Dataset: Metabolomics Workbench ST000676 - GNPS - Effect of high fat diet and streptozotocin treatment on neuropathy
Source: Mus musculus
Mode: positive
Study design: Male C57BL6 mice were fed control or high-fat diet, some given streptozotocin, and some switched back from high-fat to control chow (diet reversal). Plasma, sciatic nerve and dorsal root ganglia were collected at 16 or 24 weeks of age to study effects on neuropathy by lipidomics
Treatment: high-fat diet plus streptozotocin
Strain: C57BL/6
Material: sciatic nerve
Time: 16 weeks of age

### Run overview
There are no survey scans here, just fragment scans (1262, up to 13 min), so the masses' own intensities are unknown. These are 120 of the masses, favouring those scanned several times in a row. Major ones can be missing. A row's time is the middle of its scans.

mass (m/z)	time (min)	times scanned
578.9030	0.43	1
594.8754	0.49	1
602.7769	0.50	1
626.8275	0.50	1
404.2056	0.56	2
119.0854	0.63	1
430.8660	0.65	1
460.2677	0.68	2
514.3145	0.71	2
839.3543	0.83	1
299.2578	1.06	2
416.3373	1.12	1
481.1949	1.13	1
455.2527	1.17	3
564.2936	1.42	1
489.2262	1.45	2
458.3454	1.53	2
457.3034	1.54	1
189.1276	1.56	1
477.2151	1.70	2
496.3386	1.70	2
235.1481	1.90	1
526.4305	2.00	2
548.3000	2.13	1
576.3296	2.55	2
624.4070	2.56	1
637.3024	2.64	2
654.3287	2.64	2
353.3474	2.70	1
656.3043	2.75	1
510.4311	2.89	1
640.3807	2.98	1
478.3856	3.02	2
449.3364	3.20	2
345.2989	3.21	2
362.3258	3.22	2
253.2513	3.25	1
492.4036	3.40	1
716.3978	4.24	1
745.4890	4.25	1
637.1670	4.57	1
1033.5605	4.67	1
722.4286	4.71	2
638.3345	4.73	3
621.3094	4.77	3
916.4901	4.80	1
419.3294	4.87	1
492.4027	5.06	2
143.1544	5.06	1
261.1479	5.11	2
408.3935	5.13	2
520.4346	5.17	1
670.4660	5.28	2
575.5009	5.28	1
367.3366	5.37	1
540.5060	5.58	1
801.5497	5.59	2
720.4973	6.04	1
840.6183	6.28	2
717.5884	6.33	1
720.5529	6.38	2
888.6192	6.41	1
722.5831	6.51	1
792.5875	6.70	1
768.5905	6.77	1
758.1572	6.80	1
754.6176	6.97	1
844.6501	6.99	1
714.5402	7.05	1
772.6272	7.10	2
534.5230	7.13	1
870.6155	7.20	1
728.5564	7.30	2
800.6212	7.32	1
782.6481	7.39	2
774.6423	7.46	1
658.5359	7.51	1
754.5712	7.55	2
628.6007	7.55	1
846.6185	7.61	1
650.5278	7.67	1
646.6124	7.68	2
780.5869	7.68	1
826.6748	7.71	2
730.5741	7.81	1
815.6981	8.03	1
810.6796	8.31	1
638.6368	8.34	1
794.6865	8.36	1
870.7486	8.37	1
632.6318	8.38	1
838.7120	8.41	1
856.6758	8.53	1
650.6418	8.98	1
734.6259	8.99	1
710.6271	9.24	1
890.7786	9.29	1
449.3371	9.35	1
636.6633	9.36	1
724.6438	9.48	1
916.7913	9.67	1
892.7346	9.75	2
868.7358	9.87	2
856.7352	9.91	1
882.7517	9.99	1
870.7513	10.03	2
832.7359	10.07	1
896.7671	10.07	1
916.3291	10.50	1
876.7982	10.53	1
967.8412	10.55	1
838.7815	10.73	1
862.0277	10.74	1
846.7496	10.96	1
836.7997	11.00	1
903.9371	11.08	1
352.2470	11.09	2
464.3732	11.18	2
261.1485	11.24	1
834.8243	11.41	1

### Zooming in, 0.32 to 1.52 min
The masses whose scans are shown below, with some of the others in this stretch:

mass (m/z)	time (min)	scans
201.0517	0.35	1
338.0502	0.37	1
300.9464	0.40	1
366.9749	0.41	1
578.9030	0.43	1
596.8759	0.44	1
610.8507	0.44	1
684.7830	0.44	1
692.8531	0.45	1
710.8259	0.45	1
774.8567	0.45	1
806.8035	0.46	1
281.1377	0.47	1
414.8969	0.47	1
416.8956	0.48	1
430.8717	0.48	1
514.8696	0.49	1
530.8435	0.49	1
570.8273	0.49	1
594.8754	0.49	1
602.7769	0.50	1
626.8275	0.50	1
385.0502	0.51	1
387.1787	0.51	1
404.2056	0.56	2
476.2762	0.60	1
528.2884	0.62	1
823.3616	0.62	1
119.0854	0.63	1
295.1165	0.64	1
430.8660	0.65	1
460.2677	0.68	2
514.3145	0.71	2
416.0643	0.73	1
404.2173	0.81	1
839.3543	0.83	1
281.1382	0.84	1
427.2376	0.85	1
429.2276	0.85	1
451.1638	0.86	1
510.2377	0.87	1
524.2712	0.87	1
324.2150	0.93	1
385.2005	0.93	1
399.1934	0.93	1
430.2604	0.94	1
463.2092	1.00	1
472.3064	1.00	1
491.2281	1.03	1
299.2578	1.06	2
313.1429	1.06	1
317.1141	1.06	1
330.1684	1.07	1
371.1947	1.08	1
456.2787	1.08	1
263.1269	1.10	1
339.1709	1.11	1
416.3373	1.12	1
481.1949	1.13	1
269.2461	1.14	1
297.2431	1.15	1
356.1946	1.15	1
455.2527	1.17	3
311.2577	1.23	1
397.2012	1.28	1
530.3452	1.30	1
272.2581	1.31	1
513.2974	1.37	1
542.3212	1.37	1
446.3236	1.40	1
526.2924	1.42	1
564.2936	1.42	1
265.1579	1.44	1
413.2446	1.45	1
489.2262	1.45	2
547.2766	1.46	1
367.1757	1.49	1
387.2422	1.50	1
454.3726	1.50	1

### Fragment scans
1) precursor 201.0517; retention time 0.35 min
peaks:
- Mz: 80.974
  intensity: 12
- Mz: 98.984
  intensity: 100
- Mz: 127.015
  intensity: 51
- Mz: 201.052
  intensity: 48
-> Likely formula C5H13O6P ([M+H]+, ion C5H14O6P+). Estimated probability 0.98.
Chance of each structure for C5H13O6P [M+H]+: 2,3-dihydroxypropyl ethyl hydrogen phosphate, CCOP(=O)(O)OCC(O)CO (39%); 1,3-dihydroxypropan-2-yl ethyl hydrogen phosphate, CCOP(=O)(O)OC(CO)CO (19%); something else (42%)
Peak assignments: 80.974 = H2O3P+; 98.984 = H4O4P+; 127.015 = C2H8O4P+ loss of C3H6O2; 201.052 = C5H14O6P+ precursor

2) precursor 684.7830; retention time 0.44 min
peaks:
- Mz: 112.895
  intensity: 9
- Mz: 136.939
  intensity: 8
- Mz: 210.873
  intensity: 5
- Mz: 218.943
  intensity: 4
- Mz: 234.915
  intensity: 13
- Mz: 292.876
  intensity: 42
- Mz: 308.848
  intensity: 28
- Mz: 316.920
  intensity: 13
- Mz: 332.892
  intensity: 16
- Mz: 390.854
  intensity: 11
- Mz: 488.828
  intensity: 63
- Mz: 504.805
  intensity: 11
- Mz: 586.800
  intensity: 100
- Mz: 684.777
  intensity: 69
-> Reads as inorganic or metal-containing ion. Estimated probability 0.80.

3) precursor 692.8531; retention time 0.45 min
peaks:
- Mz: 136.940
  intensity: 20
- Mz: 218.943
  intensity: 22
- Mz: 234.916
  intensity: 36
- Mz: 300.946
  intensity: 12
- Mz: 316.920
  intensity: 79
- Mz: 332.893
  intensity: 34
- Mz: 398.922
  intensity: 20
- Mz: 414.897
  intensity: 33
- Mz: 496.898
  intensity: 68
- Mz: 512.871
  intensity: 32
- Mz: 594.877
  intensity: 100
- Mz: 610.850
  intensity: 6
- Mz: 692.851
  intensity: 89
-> Reads as inorganic or metal-containing ion. Estimated probability 0.80.

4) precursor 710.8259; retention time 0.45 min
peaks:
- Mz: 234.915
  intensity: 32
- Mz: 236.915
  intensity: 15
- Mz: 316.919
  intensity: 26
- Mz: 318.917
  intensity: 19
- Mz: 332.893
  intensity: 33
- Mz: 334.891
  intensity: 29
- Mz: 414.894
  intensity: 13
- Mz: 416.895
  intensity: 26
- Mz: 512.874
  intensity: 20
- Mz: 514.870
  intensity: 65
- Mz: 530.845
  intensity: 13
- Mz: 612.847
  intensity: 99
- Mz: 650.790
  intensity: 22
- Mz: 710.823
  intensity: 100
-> Probably not a sample metabolite as such: salt cluster ion, C9H13O20PNa7K2+. Estimated probability 0.53.

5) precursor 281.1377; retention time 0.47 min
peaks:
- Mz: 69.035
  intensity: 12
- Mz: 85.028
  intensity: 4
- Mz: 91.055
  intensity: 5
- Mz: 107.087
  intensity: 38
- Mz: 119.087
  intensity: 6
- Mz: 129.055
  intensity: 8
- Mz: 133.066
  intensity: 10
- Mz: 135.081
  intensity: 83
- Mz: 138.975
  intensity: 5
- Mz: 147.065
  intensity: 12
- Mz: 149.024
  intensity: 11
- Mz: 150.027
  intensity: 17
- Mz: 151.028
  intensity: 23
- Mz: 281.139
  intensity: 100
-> The ion is C15H21O5+. A better scan would help confirm this.

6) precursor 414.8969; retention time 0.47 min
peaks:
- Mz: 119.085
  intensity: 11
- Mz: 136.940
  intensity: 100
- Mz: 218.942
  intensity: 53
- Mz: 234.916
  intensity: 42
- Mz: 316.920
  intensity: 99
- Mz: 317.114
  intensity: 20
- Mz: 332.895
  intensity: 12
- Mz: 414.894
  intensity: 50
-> Reads as inorganic or metal-containing ion. Estimated probability 0.80.

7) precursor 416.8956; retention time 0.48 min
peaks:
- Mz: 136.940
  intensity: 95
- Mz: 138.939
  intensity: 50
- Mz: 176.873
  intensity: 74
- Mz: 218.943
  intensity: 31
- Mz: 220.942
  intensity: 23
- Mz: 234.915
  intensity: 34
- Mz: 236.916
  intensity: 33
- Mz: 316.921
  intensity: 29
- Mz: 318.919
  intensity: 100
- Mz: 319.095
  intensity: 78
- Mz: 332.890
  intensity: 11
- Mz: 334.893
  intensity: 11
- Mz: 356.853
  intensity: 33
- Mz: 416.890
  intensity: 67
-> Reads as inorganic or metal-containing ion. Estimated probability 0.80.

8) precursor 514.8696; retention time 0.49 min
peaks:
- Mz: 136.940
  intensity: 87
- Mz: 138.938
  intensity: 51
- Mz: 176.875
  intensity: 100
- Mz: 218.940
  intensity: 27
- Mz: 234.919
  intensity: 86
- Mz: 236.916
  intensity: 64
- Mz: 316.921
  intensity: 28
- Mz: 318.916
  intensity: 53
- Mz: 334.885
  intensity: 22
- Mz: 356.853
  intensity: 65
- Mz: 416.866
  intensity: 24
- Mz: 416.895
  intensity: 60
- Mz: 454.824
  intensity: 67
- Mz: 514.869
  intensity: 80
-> Reads as inorganic or metal-containing ion. Estimated probability 0.80.

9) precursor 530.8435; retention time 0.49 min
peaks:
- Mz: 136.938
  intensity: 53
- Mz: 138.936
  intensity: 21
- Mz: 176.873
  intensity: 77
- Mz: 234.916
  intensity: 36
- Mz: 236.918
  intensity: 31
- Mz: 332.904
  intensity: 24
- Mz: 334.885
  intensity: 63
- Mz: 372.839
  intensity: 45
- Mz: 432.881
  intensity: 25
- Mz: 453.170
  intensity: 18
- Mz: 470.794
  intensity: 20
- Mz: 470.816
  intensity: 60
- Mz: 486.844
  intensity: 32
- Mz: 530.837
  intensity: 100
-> Reads as inorganic or metal-containing ion. Estimated probability 0.65.

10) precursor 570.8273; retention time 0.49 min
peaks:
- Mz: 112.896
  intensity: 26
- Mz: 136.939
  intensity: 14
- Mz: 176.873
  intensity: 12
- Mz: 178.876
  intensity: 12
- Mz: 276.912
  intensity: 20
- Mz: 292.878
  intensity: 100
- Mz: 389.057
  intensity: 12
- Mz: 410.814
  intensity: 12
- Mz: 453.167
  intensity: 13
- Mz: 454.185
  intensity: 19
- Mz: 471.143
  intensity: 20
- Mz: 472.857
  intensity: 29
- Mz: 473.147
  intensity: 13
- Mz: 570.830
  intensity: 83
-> Reads as inorganic or metal-containing ion. Estimated probability 0.65.

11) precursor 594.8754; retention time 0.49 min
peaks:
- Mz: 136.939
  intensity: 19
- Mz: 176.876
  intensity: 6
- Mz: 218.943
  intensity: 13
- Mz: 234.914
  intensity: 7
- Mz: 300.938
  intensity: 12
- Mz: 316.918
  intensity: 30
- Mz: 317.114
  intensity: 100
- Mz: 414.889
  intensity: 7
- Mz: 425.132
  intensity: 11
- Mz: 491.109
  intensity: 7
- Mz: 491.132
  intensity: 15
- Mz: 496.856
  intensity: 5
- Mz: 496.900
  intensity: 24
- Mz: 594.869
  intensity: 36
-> Reads as inorganic or metal-containing ion. Estimated probability 0.80.

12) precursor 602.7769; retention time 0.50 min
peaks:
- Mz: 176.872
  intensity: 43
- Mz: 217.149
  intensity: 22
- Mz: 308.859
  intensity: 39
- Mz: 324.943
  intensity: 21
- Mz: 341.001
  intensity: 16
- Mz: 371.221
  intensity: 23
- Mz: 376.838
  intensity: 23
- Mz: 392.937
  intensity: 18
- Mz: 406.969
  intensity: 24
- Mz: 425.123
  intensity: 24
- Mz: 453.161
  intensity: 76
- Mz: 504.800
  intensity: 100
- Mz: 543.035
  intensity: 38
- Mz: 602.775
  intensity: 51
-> Reads as inorganic or metal-containing ion. Estimated probability 0.65.

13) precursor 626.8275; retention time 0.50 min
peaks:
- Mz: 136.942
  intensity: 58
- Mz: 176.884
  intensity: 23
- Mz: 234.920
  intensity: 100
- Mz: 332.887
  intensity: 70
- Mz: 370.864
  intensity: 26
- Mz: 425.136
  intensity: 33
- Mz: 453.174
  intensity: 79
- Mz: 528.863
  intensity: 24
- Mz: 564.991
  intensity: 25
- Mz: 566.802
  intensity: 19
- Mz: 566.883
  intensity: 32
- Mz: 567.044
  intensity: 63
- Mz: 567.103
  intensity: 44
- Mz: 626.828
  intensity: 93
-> Reads as inorganic or metal-containing ion. Estimated probability 0.65.

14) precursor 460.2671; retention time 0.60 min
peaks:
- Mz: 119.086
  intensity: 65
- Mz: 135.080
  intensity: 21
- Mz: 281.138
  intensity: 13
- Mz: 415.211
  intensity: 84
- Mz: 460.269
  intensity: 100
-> Ion formula probably C26H38NO6+. Estimated probability 0.59.
Peak assignments: 119.086 = C9H11+; 135.080 = C9H11O+; 281.138 = C15H21O5+; 415.211 = C24H31O6+ loss of C2H7N; 460.269 = C26H38NO6+ precursor

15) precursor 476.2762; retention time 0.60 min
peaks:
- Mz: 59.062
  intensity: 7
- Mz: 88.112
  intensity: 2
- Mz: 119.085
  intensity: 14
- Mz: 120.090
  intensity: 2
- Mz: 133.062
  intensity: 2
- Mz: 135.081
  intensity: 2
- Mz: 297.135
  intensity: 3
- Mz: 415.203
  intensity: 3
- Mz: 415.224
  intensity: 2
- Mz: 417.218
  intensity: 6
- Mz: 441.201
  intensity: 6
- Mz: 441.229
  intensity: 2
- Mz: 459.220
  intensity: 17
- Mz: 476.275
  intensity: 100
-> Fragments with one fitting formula: 135.081 C9H11O+, 119.085 C9H11+, 88.112 C5H14N+.

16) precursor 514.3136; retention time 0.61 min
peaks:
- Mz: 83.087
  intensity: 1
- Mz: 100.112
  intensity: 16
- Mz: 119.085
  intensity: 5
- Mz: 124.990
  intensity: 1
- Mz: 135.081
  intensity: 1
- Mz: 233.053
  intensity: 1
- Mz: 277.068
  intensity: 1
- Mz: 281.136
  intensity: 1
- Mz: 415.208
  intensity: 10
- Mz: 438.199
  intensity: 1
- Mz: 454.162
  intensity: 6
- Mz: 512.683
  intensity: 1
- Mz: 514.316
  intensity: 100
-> Fragments with one fitting formula: 135.081 C9H11O+, 119.085 C9H11+, 100.112 C6H14N+.

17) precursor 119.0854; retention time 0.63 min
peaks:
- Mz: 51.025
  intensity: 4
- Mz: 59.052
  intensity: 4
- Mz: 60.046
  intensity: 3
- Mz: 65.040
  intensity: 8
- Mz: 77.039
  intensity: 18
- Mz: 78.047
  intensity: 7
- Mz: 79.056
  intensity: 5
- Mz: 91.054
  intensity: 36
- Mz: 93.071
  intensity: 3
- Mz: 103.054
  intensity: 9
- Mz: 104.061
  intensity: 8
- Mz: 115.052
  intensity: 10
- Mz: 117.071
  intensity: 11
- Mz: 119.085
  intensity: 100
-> Ion formula probably C9H11+. May be an in-source fragment. Estimated probability 0.65.
Peak assignments: 77.039 = C6H5+ loss of C3H6; 78.047 = C6H6+•; 91.054 = C7H7+ loss of C2H4; 103.054 = C8H7+ loss of CH4; 119.085 = C9H11+ precursor

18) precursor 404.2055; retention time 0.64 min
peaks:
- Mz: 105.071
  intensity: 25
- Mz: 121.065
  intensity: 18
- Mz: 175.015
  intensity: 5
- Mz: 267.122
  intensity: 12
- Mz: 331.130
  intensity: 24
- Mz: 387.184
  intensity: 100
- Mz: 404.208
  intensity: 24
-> Ion formula probably C22H30NO6+.

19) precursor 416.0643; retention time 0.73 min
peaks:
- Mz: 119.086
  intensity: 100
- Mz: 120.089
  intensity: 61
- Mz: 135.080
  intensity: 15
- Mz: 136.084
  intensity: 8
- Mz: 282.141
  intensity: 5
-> Fragments with one fitting formula: 135.080 C9H11O+, 119.086 C9H11+.

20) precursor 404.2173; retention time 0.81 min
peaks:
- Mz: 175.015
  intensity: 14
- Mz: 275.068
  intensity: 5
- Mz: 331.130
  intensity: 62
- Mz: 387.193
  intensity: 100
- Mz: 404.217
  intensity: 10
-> Reads as metal adduct ion. Estimated probability 0.57.

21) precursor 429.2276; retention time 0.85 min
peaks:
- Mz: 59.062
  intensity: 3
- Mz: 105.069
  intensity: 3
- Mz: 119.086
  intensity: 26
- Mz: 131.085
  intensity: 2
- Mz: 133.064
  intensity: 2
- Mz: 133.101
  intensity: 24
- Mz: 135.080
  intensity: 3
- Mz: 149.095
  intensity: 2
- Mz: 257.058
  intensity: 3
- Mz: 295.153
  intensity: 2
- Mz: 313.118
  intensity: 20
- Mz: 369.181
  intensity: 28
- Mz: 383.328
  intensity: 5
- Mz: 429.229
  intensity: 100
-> Ion formula probably C25H33O6+. A better scan would help confirm this.

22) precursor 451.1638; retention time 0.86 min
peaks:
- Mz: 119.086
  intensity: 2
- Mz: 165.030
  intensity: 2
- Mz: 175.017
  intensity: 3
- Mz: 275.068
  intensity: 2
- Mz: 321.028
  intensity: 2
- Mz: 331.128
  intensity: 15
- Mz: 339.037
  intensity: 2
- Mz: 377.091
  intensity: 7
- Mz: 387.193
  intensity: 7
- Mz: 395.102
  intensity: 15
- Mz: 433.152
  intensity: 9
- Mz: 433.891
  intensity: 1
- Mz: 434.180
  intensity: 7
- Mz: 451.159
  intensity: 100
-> Mass differences fit H2O to 433.152, C4H8 to 395.102. Fragments with one fitting formula: 119.086 C9H11+.

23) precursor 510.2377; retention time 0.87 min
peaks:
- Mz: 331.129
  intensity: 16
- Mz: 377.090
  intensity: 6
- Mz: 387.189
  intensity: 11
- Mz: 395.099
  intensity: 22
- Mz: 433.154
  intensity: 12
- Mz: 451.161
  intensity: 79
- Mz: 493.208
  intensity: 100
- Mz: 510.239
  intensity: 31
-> Ion formula probably C22H42NO8P2+. A better scan would help confirm this.

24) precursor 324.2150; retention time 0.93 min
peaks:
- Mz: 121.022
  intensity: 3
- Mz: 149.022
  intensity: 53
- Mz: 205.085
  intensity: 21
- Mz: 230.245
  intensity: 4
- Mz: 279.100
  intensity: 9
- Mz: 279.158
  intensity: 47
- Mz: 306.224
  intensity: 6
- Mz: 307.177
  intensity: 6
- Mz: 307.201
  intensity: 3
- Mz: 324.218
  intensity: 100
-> Ion formula probably C18H30NO4+. A better scan would help confirm this. Estimated probability 0.89.
Peak assignments: 149.022 = C8H5O3+; 279.158 = C16H23O4+ loss of C2H7N; 324.218 = C18H30NO4+ precursor

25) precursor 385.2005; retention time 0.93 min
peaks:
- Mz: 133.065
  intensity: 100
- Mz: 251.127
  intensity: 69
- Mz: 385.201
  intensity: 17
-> Likely formula C23H28O5 ([M+H]+, ion C23H29O5+). Estimated probability 0.86.
Peak assignments: 133.065 = C9H9O+; 251.127 = C14H19O4+; 385.201 = C23H29O5+ precursor

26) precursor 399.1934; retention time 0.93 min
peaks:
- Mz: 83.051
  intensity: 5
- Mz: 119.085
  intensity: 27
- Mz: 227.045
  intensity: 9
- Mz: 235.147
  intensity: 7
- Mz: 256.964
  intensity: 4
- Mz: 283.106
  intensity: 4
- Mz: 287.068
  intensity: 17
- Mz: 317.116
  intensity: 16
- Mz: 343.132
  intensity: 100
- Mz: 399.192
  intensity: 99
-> Mass differences fit C4H8 to 343.132. Fragments with one fitting formula: 119.085 C9H11+. Formula candidates: C19H31N2O5S+ 0.15.

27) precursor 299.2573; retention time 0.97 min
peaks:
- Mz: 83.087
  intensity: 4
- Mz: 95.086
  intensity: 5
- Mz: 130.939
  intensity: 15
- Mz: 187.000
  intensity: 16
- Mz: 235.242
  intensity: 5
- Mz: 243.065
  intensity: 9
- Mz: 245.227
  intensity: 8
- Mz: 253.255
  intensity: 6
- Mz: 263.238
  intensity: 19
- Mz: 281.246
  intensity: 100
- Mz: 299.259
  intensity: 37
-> Likely formula C18H34O3 ([M+H]+, ion C18H35O3+). A better scan would help confirm this. Estimated probability 0.77.
Chance of each structure for C18H34O3 [M+H]+: 10-Oxooctadecanoic acid, CCCCCCCCC(=O)CCCCCCCCC(=O)O (12%); 12-Oxooctadecanoic acid, CCCCCCC(=O)CCCCCCCCCCC(=O)O (6%); 4-Oxooctadecanoic acid, CCCCCCCCCCCCCCC(=O)CCC(=O)O (3%); something else (79%)
Peak assignments: 95.086 = C7H11+; 235.242 = C17H31+ loss of CH2O2 + H2O; 245.227 = C18H29+ loss of 3 H2O; 263.238 = C18H31O+ loss of 2 H2O; 281.246 = C18H33O2+ loss of H2O; 299.259 = C18H35O3+ precursor

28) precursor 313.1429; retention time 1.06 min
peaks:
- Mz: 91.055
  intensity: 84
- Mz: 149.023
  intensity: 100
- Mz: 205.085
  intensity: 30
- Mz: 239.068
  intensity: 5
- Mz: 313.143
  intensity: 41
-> [M+H]+ of C19H20O4; probably Benzyl butyl phthalate, CCCCOC(=O)c1ccccc1C(=O)OCc1ccccc1 or a near isomer. Estimated probability 0.72. Class: Benzene and substituted derivatives.
Peak assignments: 91.055 = C7H7+; 149.023 = C8H5O3+; 205.085 = C12H13O3+; 313.143 = C19H21O4+ precursor

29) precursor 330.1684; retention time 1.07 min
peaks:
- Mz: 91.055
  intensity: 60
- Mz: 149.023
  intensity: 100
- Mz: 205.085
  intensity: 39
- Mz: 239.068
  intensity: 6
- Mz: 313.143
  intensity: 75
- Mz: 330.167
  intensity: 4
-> Appears at about the same time as scan 28, and the two masses fit one molecule, C19H20O4, as [M+H]+ there and [M+NH4]+ here. That would make the ion C19H24NO4+.
Peak assignments: 91.055 = C7H7+; 149.023 = C8H5O3+; 205.085 = C12H13O3+; 313.143 = C19H21O4+ loss of NH3; 330.167 = C19H24NO4+ precursor

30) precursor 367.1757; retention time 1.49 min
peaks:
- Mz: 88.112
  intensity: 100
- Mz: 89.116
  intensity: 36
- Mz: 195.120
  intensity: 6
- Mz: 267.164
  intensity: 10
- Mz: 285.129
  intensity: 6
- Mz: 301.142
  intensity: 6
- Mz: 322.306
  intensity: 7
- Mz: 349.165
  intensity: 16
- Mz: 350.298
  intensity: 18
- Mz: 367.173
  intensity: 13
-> Mass differences fit H2O to 349.165. Fragments with one fitting formula: 88.112 C5H14N+.

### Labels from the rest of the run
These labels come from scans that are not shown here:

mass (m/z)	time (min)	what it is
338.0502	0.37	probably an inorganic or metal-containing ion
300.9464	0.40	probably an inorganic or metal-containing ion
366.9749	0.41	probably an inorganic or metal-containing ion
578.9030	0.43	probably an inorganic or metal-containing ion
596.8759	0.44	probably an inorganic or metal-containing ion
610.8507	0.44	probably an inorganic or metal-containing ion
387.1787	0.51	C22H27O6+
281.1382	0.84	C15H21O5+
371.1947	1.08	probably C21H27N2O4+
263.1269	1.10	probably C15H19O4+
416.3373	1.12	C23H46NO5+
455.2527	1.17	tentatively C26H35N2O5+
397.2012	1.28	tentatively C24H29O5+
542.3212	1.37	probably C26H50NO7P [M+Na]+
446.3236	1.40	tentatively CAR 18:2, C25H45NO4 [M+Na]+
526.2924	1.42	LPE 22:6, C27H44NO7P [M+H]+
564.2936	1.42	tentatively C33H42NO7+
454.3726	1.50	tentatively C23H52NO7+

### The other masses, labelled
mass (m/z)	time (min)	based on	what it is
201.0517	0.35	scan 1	probably C5H13O6P [M+H]+
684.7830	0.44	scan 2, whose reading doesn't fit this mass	unassigned
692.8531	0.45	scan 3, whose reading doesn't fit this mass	unassigned
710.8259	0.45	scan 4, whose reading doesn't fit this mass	unassigned
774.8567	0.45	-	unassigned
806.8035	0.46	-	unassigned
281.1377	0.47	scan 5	probably C15H21O5+
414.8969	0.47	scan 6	probably an inorganic or metal-containing ion
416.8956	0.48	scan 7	probably an inorganic or metal-containing ion
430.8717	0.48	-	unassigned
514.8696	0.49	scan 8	probably an inorganic or metal-containing ion
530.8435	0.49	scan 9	probably an inorganic or metal-containing ion
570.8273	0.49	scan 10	probably an inorganic or metal-containing ion
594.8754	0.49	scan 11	probably an inorganic or metal-containing ion
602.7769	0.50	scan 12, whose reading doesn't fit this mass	unassigned
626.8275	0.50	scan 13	probably an inorganic or metal-containing ion
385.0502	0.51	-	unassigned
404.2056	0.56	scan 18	tentatively C22H30NO6+
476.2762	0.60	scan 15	unassigned
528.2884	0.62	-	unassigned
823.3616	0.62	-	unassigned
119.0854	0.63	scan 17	tentatively C9H11+
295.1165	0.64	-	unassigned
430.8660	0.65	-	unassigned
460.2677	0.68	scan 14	tentatively C26H38NO6+
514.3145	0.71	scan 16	unassigned
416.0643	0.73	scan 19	unassigned
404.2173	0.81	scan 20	probably a metal adduct ion
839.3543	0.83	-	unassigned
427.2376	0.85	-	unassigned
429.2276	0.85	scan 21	tentatively C25H33O6+
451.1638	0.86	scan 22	unassigned
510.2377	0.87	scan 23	tentatively C22H42NO8P2+
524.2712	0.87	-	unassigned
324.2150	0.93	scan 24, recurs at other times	tentatively C18H30NO4+ (perhaps background, or a peak's tail)
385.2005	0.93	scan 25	probably C23H28O5 [M+H]+
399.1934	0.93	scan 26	unassigned
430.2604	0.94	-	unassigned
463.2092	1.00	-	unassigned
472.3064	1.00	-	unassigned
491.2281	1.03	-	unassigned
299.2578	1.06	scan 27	probably C18H34O3 [M+H]+
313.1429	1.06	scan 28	likely Benzyl butyl phthalate or an isomer, C19H20O4 [M+H]+, usually a lab contaminant
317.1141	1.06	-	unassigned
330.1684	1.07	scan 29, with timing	probably [M+NH4]+ of the molecule that gives 313.1429 (likely Benzyl butyl phthalate or an isomer), usually a lab contaminant
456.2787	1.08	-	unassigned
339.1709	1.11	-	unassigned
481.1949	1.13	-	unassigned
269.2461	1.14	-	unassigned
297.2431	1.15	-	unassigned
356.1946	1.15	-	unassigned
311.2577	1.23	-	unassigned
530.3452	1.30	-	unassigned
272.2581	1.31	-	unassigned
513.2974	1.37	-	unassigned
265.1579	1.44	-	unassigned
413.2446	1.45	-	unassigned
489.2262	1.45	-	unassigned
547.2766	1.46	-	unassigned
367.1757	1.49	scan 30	unassigned
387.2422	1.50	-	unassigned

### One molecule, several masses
- At 1.06 min, 2 masses probably come from one molecule, likely Benzyl butyl phthalate or an isomer (C19H20O4), usually a lab contaminant: 313.1429 [M+H]+ and 330.1684 [M+NH4]+.